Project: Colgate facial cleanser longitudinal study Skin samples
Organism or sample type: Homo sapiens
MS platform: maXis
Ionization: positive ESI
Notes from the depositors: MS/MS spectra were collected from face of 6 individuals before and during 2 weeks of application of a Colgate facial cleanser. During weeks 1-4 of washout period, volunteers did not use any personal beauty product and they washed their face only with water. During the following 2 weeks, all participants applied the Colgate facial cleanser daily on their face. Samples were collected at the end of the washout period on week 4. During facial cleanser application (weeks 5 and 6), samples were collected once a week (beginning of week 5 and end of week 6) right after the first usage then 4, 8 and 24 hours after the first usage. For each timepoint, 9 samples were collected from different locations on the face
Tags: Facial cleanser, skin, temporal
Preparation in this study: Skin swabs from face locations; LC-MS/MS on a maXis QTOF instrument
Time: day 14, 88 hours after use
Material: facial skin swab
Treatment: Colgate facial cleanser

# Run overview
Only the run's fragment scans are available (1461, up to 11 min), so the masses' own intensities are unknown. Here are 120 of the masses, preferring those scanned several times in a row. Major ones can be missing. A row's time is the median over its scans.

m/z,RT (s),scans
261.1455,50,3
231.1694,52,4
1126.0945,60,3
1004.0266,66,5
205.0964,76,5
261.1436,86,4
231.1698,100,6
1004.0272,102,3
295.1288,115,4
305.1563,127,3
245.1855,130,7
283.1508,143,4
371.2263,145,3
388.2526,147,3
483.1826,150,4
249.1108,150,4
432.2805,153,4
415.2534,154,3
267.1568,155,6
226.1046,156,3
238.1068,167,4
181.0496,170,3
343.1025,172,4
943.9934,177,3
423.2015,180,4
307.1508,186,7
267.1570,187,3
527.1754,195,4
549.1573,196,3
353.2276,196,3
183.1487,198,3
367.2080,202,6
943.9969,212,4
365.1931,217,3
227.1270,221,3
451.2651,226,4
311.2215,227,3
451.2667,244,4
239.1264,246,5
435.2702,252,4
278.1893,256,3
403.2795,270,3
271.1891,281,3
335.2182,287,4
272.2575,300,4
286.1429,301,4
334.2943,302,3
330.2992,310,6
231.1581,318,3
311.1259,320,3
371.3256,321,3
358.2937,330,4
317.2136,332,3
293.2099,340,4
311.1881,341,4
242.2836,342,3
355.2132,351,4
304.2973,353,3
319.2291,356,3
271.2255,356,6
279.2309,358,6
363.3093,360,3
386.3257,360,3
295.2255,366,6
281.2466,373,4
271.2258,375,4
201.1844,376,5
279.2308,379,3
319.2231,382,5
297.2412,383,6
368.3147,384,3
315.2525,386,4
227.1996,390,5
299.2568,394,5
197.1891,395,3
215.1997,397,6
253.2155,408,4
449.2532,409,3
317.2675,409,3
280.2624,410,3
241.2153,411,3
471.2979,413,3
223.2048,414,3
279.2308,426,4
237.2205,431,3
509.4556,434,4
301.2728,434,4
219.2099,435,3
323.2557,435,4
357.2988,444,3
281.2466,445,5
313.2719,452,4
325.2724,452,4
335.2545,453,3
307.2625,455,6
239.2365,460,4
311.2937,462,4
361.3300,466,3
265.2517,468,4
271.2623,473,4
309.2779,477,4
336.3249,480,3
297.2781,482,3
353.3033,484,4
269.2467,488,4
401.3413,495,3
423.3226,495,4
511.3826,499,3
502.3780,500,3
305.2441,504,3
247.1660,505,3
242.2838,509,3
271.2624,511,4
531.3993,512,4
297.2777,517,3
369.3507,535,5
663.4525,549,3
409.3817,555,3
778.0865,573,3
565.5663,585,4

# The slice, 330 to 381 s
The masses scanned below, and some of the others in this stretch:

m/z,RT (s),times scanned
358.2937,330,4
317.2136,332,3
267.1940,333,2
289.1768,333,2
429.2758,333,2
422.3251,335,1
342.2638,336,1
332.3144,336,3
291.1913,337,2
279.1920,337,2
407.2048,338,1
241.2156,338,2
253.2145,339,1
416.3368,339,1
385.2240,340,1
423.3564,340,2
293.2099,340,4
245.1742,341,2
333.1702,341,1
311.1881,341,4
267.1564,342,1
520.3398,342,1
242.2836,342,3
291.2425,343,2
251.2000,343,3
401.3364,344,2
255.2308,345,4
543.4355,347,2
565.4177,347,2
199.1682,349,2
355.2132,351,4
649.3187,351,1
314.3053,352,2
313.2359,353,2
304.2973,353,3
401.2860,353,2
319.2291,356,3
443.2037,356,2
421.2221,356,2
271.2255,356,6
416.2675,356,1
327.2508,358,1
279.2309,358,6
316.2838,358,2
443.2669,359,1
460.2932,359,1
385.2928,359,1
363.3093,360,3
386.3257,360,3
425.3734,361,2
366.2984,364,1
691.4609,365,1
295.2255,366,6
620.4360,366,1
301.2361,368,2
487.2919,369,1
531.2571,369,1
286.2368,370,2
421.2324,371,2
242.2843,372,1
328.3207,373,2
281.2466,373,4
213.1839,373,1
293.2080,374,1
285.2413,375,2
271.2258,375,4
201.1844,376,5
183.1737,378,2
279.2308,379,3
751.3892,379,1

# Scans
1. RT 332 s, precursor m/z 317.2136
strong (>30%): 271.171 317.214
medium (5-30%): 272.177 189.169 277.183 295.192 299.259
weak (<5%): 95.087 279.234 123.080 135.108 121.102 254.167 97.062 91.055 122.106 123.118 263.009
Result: Tentative formulas, best first: C17H33O3S+, score 0.25. Neutral losses: C2H6O to 271.171.

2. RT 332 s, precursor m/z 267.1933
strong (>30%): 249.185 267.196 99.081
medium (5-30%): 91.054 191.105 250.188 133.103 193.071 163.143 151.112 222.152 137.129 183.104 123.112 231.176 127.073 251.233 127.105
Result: Best ion formula, uncertain: C16H27O3+.

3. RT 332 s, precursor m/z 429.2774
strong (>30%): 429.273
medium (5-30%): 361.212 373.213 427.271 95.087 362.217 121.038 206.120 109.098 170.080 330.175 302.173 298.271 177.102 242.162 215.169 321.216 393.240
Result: Neutral losses: C4H8 to 373.213, C5H8 to 361.212.

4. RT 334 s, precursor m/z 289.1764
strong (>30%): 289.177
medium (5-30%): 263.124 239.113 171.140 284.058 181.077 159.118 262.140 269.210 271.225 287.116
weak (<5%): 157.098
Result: Best ion formula, uncertain: C16H26NaO3+. This ion alone may not settle the call.

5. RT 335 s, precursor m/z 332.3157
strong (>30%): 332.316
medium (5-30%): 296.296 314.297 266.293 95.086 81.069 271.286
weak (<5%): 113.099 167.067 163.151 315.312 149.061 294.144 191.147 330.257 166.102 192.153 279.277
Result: Best ion formula, uncertain: C19H42NO3+. This scan alone may not settle the call.

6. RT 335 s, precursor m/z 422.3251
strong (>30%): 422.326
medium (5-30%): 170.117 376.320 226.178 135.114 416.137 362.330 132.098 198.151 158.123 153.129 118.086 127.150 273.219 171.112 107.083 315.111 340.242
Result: Best ion formula, uncertain: C25H44NO4+.

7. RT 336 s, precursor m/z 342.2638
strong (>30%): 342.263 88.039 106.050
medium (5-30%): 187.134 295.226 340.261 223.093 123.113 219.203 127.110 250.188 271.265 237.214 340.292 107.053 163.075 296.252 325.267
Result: Best ion formula, uncertain: C19H36NO4+.

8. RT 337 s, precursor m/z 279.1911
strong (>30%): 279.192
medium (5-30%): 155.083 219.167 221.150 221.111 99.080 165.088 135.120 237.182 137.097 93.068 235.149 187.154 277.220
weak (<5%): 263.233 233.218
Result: Best ion formula, uncertain: C15H28NaO3+. This ion alone may not settle the call.

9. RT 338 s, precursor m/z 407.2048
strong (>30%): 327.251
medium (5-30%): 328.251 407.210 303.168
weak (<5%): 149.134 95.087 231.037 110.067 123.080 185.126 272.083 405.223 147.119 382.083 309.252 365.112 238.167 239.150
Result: C17H36NaO7S+; most likely C17H36O7S as [M+Na]+. No structure assigned. Confidence 0.87. Class: Organic sulfuric acids and derivatives. This scan alone may not settle the call.
Structure candidates for C17H36O7S [M+Na]+, most likely first:
2-[2-(2-undecoxyethoxy)ethoxy]ethyl hydrogen sulfate, CCCCCCCCCCCOCCOCCOCCOS(=O)(=O)O, p=38%
other, p=62%
Peaks:
327.251 C17H36NaO4+ (SO3 lost)
407.210 C17H36NaO7S+ (precursor)

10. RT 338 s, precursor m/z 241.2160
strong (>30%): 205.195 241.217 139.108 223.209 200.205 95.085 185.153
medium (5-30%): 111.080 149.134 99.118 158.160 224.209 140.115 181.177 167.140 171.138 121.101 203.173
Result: C15H29O2+; most likely C15H28O2 as [M+H]+. No structure assigned.

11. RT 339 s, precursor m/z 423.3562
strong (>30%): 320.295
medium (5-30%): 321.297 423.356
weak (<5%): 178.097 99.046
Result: Best ion formula, uncertain: C25H47N2O3+. This scan alone may not settle the call. Confidence 0.74.
Structure candidates, most likely first:
CCCCCCC(O)CC=CCCCCCCCC(=O)NCCC[N+](C)(C)CC(=O)[O-] as [M+H-H2O]+, p=27%
CCCCCC=CCC=CCCCCCCCC(=O)NCCC[N+](C)(C)CC(=O)[O-] as [M+H]+, p=6%
other, p=67%
Peaks:
320.295 C21H38NO+
423.356 C25H47N2O3+ (precursor)

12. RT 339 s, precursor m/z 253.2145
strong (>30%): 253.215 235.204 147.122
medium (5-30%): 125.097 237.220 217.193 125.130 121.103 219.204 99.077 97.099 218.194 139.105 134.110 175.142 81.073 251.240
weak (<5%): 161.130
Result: Composition C16H29O2+; not identified further. This scan alone may not settle the call.

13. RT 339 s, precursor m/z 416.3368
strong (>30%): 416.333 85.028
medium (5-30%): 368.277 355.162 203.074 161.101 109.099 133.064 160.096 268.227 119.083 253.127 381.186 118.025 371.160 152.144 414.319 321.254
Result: Best ion formula, uncertain: C23H46NO5+. This scan alone may not settle the call.

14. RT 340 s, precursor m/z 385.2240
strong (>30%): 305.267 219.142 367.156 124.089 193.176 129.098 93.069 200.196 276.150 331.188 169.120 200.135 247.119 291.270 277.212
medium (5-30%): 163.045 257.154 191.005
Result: Comes out with scan 9, and together they fit one molecule, C17H36O7S, as [M+Na]+ there and [M+H]+ here. The ion is then C17H37O7S+.

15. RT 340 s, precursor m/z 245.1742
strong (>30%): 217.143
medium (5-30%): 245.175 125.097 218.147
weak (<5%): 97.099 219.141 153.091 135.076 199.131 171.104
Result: C13H25O4+; most likely C13H24O4 as [M+H]+. No structure assigned. Confidence 0.90. Class: Fatty Acyls. This scan alone may not settle the call.
Structure candidates for C13H24O4 [M+H]+, most likely first:
Diethyl azelate, CCOC(=O)CCCCCCCC(=O)OCC, p=11%
diethyl 2-hexylpropanedioate, CCCCCCC(C(=O)OCC)C(=O)OCC, p=5%
other, p=84%
Peaks:
125.097 C8H13O+
217.143 C11H21O4+ (C2H4 lost)
245.175 C13H25O4+ (precursor)

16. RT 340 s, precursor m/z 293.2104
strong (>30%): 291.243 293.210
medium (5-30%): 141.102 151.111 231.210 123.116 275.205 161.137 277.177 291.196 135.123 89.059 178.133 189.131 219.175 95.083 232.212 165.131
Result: Best ion formula, uncertain: C18H29O3+.

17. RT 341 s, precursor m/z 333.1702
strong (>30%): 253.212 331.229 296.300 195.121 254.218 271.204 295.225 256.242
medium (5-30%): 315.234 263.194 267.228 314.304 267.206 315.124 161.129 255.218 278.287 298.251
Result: Tentatively C12-ae1s (tentative), CCCCCCCCCCCCOCCOS(=O)(=O)O or a related isomer (C14H30O5S, [M+Na]+).

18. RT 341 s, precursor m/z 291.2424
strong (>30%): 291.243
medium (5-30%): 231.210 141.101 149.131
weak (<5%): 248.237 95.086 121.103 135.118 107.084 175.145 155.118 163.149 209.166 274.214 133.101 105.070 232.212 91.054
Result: C18H31N2O+; most likely C18H30N2O as [M+H]+. No structure assigned. Confidence 0.79.
Peaks:
91.054 C7H7+
95.086 C7H11+
105.070 C8H9+
133.101 C10H13+
141.101 C7H13N2O+
149.131 C11H17+
155.118 C8H15N2O+
209.166 C12H21N2O+ (C6H10 lost)
231.210 C17H27+ (CH4N2O lost)
248.237 C17H30N+ (HNCO lost)
274.214 C18H28NO+ (NH3 lost)
291.243 C18H31N2O+ (precursor)

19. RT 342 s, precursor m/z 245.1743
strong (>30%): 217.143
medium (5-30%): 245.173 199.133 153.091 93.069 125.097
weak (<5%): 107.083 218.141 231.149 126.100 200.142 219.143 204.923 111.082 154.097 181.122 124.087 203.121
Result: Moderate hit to Diethyl azelate, C(=O)(CCCCCCCC(=O)OCC)OCC; C13H24O4 as [M+H]+. The formula is firmer than the structure. Belongs to Fatty Acyls.
Peaks:
93.069 C7H9+
125.097 C8H13O+
181.122 C11H17O2+
199.133 C11H19O3+ (C2H6O lost)
217.143 C11H21O4+ (C2H4 lost)
245.173 C13H25O4+ (precursor)

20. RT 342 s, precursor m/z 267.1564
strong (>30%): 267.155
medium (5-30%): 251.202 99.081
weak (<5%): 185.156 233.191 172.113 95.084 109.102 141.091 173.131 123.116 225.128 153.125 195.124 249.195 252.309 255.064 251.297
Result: Appears at about the same time as scan 19, and the two masses fit one molecule, C13H24O4, as [M+H]+ there and [M+Na]+ here. Going by this scan only: By mass alone: 109.102 C8H13+, 99.081 C6H11O+.

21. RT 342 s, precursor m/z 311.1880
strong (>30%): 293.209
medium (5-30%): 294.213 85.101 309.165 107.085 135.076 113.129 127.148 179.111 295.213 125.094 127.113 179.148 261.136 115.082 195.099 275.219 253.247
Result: Comes out with scan 17, and the two masses fit one molecule, C14H30O5S, as [M+Na]+ there and [M+H]+ here. So this ion is probably C14H31O5S+.

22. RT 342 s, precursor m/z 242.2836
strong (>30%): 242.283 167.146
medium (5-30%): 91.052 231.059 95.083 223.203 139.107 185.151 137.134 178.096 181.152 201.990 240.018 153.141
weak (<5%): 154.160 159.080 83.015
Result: Best ion formula, uncertain: C16H36N+. Some main peaks are unassigned, so the spectrum may be mixed.

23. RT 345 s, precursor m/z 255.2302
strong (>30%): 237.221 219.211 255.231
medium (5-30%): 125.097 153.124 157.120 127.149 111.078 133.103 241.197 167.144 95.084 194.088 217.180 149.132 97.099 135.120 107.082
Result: C16H31O2+; most likely C16H30O2 as [M+H]+. No structure assigned. Confidence 0.91.
Peaks:
95.084 C7H11+
125.097 C8H13O+
219.211 C16H27+ (2 H2O lost)
237.221 C16H29O+ (H2O lost)
255.231 C16H31O2+ (precursor)

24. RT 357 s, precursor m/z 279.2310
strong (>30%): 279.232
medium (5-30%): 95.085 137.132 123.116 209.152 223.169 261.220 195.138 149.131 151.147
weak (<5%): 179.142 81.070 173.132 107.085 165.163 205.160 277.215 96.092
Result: C18H30O2, [M+H]+: FA 18:3 or an isomer (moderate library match). (fatty acid).
Peaks:
81.070 C6H9+
95.085 C7H11+
107.085 C8H11+
123.116 C9H15+
137.132 C10H17+
151.147 C11H19+
165.163 C12H21+
179.142 C12H19O+
195.138 C12H19O2+ (C6H12 lost)
205.160 C14H21O+ (C4H10O lost)
209.152 C13H21O2+ (C5H10 lost)
223.169 C14H23O2+ (C4H8 lost)
261.220 C18H29O+ (H2O lost)
279.232 C18H31O2+ (precursor)

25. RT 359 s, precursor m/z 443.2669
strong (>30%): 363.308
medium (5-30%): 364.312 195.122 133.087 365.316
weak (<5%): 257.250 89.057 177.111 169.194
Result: [M+H]+ of C20H42O8S; probably CCCCCCCCCCCCOCCOCCOCCOCCOS(=O)(=O)O or a near isomer. Confidence 0.75. Class: Organic sulfuric acids and derivatives.
Peaks:
133.087 C6H13O3+
195.122 C8H19O5+
363.308 C20H43O5+ (SO3 lost)

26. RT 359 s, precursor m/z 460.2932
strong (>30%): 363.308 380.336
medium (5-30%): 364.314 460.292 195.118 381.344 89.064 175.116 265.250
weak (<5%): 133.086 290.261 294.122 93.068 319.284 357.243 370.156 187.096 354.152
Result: Appears at about the same time as scan 25, and together they fit one molecule, C20H42O8S, as [M+H]+ there and [M+NH4]+ here. The ion is then C20H46NO8S+.
Peaks:
133.086 C6H13O3+
175.116 C9H19OS+
187.096 C9H15O4+
195.118 C12H19S+
319.284 C18H39O4+
363.308 C20H43O5+ (H3NO3S lost)
460.292 C20H46NO8S+ (precursor)

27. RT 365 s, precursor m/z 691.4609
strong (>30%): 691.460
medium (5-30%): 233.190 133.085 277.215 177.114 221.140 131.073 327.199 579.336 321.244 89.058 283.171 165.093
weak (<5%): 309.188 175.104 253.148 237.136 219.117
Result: Tentatively Octoxynol-11, CC(C)(C)CC(C)(C)c1ccc(OCCOCCOCCOCCOCCOCCOCCOCCOCCOCCOCCO)cc1 or a related isomer (C36H66O12, [M+H]+). Confidence 0.51.
Structure candidates for C36H66O12 [M+H]+, most likely first:
Octoxynol-11, CC(C)(C)CC(C)(C)c1ccc(OCCOCCOCCOCCOCCOCCOCCOCCOCCOCCOCCO)cc1, p=33%
CCCCCCCCc1ccc(OCCOCCOCCOCCOCCOCCOCCOCCOCCOCCOCCO)cc1, p=11%
other, p=56%
Peaks:
133.085 C6H13O3+
219.117 C17H15+
221.140 C10H21O5+
233.190 C16H25O+
277.215 C18H29O2+
283.171 C19H23O2+
309.188 C14H29O7+
321.244 C20H33O3+
327.199 C14H31O8+
579.336 C28H51O12+
691.460 C36H67O12+ (precursor)

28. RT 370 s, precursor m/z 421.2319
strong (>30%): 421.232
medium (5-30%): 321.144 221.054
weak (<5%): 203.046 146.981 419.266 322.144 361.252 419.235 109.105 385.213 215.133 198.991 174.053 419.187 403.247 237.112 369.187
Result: C18H39NaO7P+; most likely C18H39O7P as [M+Na]+. No structure assigned. Confidence 0.92. Class: Organic phosphoric acids and derivatives.
Structure candidates for C18H39O7P [M+Na]+, most likely first:
Tri(butoxyethyl)phosphate, CCCCOCCOP(=O)(OCCOCCCC)OCCOCCCC, p=16%
other, p=84%
Peaks:
146.981 C2H5NaO4P+
221.054 C6H15NaO5P+
321.144 C12H27NaO6P+
421.232 C18H39NaO7P+ (precursor)

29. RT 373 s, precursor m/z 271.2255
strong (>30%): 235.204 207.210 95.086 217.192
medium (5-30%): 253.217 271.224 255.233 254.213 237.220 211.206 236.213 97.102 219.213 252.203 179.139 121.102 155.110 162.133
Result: Composition C16H31O3+; not identified further. Confidence 0.93.
Peaks:
95.086 C7H11+
97.102 C7H13+
207.210 C15H27+ (CH2O2 + H2O lost)
211.206 C14H27O+ (C2H4O2 lost)
235.204 C16H27O+ (2 H2O lost)
253.217 C16H29O2+ (H2O lost)
271.224 C16H31O3+ (precursor)

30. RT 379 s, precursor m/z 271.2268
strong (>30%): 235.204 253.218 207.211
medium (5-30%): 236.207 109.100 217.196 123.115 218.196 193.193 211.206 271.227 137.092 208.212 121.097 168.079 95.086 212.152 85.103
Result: Composition C16H31O3+; not identified further. Confidence 0.97.
Peaks:
95.086 C7H11+
109.100 C8H13+
123.115 C9H15+
207.211 C15H27+ (CH2O2 + H2O lost)
211.206 C14H27O+ (C2H4O2 lost)
217.196 C16H25+ (3 H2O lost)
235.204 C16H27O+ (2 H2O lost)
271.227 C16H31O3+ (precursor)

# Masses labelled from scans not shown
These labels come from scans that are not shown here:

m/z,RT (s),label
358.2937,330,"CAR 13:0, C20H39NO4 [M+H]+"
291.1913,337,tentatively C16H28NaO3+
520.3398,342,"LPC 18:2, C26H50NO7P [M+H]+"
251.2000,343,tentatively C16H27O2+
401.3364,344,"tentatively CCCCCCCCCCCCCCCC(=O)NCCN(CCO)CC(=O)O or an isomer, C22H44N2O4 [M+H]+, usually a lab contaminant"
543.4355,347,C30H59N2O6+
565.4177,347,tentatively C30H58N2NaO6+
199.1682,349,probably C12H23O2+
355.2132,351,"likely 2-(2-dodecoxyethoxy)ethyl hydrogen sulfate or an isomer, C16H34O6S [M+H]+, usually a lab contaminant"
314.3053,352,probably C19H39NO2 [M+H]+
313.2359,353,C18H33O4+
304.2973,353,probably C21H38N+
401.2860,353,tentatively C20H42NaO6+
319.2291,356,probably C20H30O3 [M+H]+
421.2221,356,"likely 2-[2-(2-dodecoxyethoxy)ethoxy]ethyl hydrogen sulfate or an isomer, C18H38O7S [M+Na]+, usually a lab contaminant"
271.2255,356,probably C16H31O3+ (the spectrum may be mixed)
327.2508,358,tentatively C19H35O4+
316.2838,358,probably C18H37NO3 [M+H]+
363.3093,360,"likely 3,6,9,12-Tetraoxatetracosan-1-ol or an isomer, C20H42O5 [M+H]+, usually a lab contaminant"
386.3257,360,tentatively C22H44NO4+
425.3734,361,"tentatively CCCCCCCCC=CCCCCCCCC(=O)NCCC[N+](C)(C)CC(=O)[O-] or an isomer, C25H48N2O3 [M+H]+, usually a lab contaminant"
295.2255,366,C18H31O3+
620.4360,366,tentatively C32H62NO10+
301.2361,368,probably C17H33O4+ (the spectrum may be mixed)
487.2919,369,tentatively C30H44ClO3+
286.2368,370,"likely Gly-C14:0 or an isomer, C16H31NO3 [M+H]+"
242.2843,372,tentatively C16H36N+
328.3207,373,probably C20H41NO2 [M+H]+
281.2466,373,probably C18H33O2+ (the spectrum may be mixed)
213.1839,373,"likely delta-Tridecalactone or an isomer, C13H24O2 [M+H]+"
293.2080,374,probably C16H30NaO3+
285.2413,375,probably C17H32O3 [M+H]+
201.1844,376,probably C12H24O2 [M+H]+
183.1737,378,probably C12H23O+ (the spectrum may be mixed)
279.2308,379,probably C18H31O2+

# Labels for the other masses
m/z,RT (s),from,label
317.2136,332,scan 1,no label
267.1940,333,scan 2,tentatively C16H27O3+
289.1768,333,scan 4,tentatively C16H26NaO3+
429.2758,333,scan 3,no label
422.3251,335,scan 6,tentatively C25H44NO4+
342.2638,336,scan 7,tentatively C19H36NO4+
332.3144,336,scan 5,tentatively C19H42NO3+
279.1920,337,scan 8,tentatively C15H28NaO3+
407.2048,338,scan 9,probably C17H36O7S [M+Na]+
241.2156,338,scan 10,probably C15H28O2 [M+H]+
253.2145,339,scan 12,probably C16H29O2+
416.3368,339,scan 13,tentatively C23H46NO5+
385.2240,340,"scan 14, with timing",probably [M+H]+ of the molecule that gives 407.2048 (C17H36O7S)
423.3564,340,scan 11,tentatively C25H47N2O3+
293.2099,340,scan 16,tentatively C18H29O3+
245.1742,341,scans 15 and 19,"tentatively Diethyl azelate or an isomer, C13H24O4 [M+H]+, usually a lab contaminant"
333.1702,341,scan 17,"tentatively C12-ae1s (tentative) or an isomer, C14H30O5S [M+Na]+, usually a lab contaminant"
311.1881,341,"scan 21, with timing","probably [M+H]+ of the molecule that gives 333.1702 (tentatively C12-ae1s (tentative) or an isomer), usually a lab contaminant"
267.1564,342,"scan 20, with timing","probably [M+Na]+ of the molecule that gives 245.1742 (tentatively Diethyl azelate or an isomer), usually a lab contaminant"
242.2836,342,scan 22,tentatively C16H36N+ (the spectrum may be mixed)
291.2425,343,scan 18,probably C18H30N2O [M+H]+
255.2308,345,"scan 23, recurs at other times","probably C16H30O2 [M+H]+ (perhaps background, or a peak's tail)"
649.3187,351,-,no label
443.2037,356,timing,"probably [M+2Na-H]+ of the molecule that gives 421.2221 (C18H38O7S), usually a lab contaminant"
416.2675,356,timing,"probably [M+NH4]+ of the molecule that gives 421.2221 (C18H38O7S), usually a lab contaminant"
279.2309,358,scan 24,"tentatively FA 18:3 or an isomer, C18H30O2 [M+H]+"
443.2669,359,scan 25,"likely CCCCCCCCCCCCOCCOCCOCCOCCOS(=O)(=O)O or an isomer, C20H42O8S [M+H]+, usually a lab contaminant"
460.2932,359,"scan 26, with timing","probably [M+NH4]+ of the molecule that gives 443.2669 (likely CCCCCCCCCCCCOCCOCCOCCOCCOS(=O)(=O)O or an isomer), usually a lab contaminant"
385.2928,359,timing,"probably [M+Na]+ of the molecule that gives 363.3093 (likely 3,6,9,12-Tetraoxatetracosan-1-ol or an isomer), usually a lab contaminant"
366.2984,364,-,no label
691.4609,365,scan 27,"tentatively Octoxynol-11 or an isomer, C36H66O12 [M+H]+, usually a lab contaminant"
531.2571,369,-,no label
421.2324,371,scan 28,probably C18H39O7P [M+Na]+
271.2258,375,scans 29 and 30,C16H31O3+
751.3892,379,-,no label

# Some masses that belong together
- At 338 s, 2 masses probably come from one molecule, C17H36O7S: 407.2048 [M+Na]+ and 385.2240 [M+H]+.
- At 341 s, 2 masses probably come from one molecule, tentatively Diethyl azelate or an isomer (C13H24O4), usually a lab contaminant: 245.1742 [M+H]+ and 267.1564 [M+Na]+.
- At 341 s, 2 masses probably come from one molecule, tentatively C12-ae1s (tentative) or an isomer (C14H30O5S), usually a lab contaminant: 333.1702 [M+Na]+ and 311.1881 [M+H]+.
- At 356 s, 3 masses probably come from one molecule, likely 2-[2-(2-dodecoxyethoxy)ethoxy]ethyl hydrogen sulfate or an isomer (C18H38O7S), usually a lab contaminant: 421.2221 [M+Na]+, 416.2675 [M+NH4]+ and 443.2037 [M+2Na-H]+.
- At 359 s, 2 masses probably come from one molecule, likely CCCCCCCCCCCCOCCOCCOCCOCCOS(=O)(=O)O or an isomer (C20H42O8S), usually a lab contaminant: 443.2669 [M+H]+ and 460.2932 [M+NH4]+.
- At 360 s, 2 masses probably come from one molecule, likely 3,6,9,12-Tetraoxatetracosan-1-ol or an isomer (C20H42O5), usually a lab contaminant: 363.3093 [M+H]+ and 385.2928 [M+Na]+.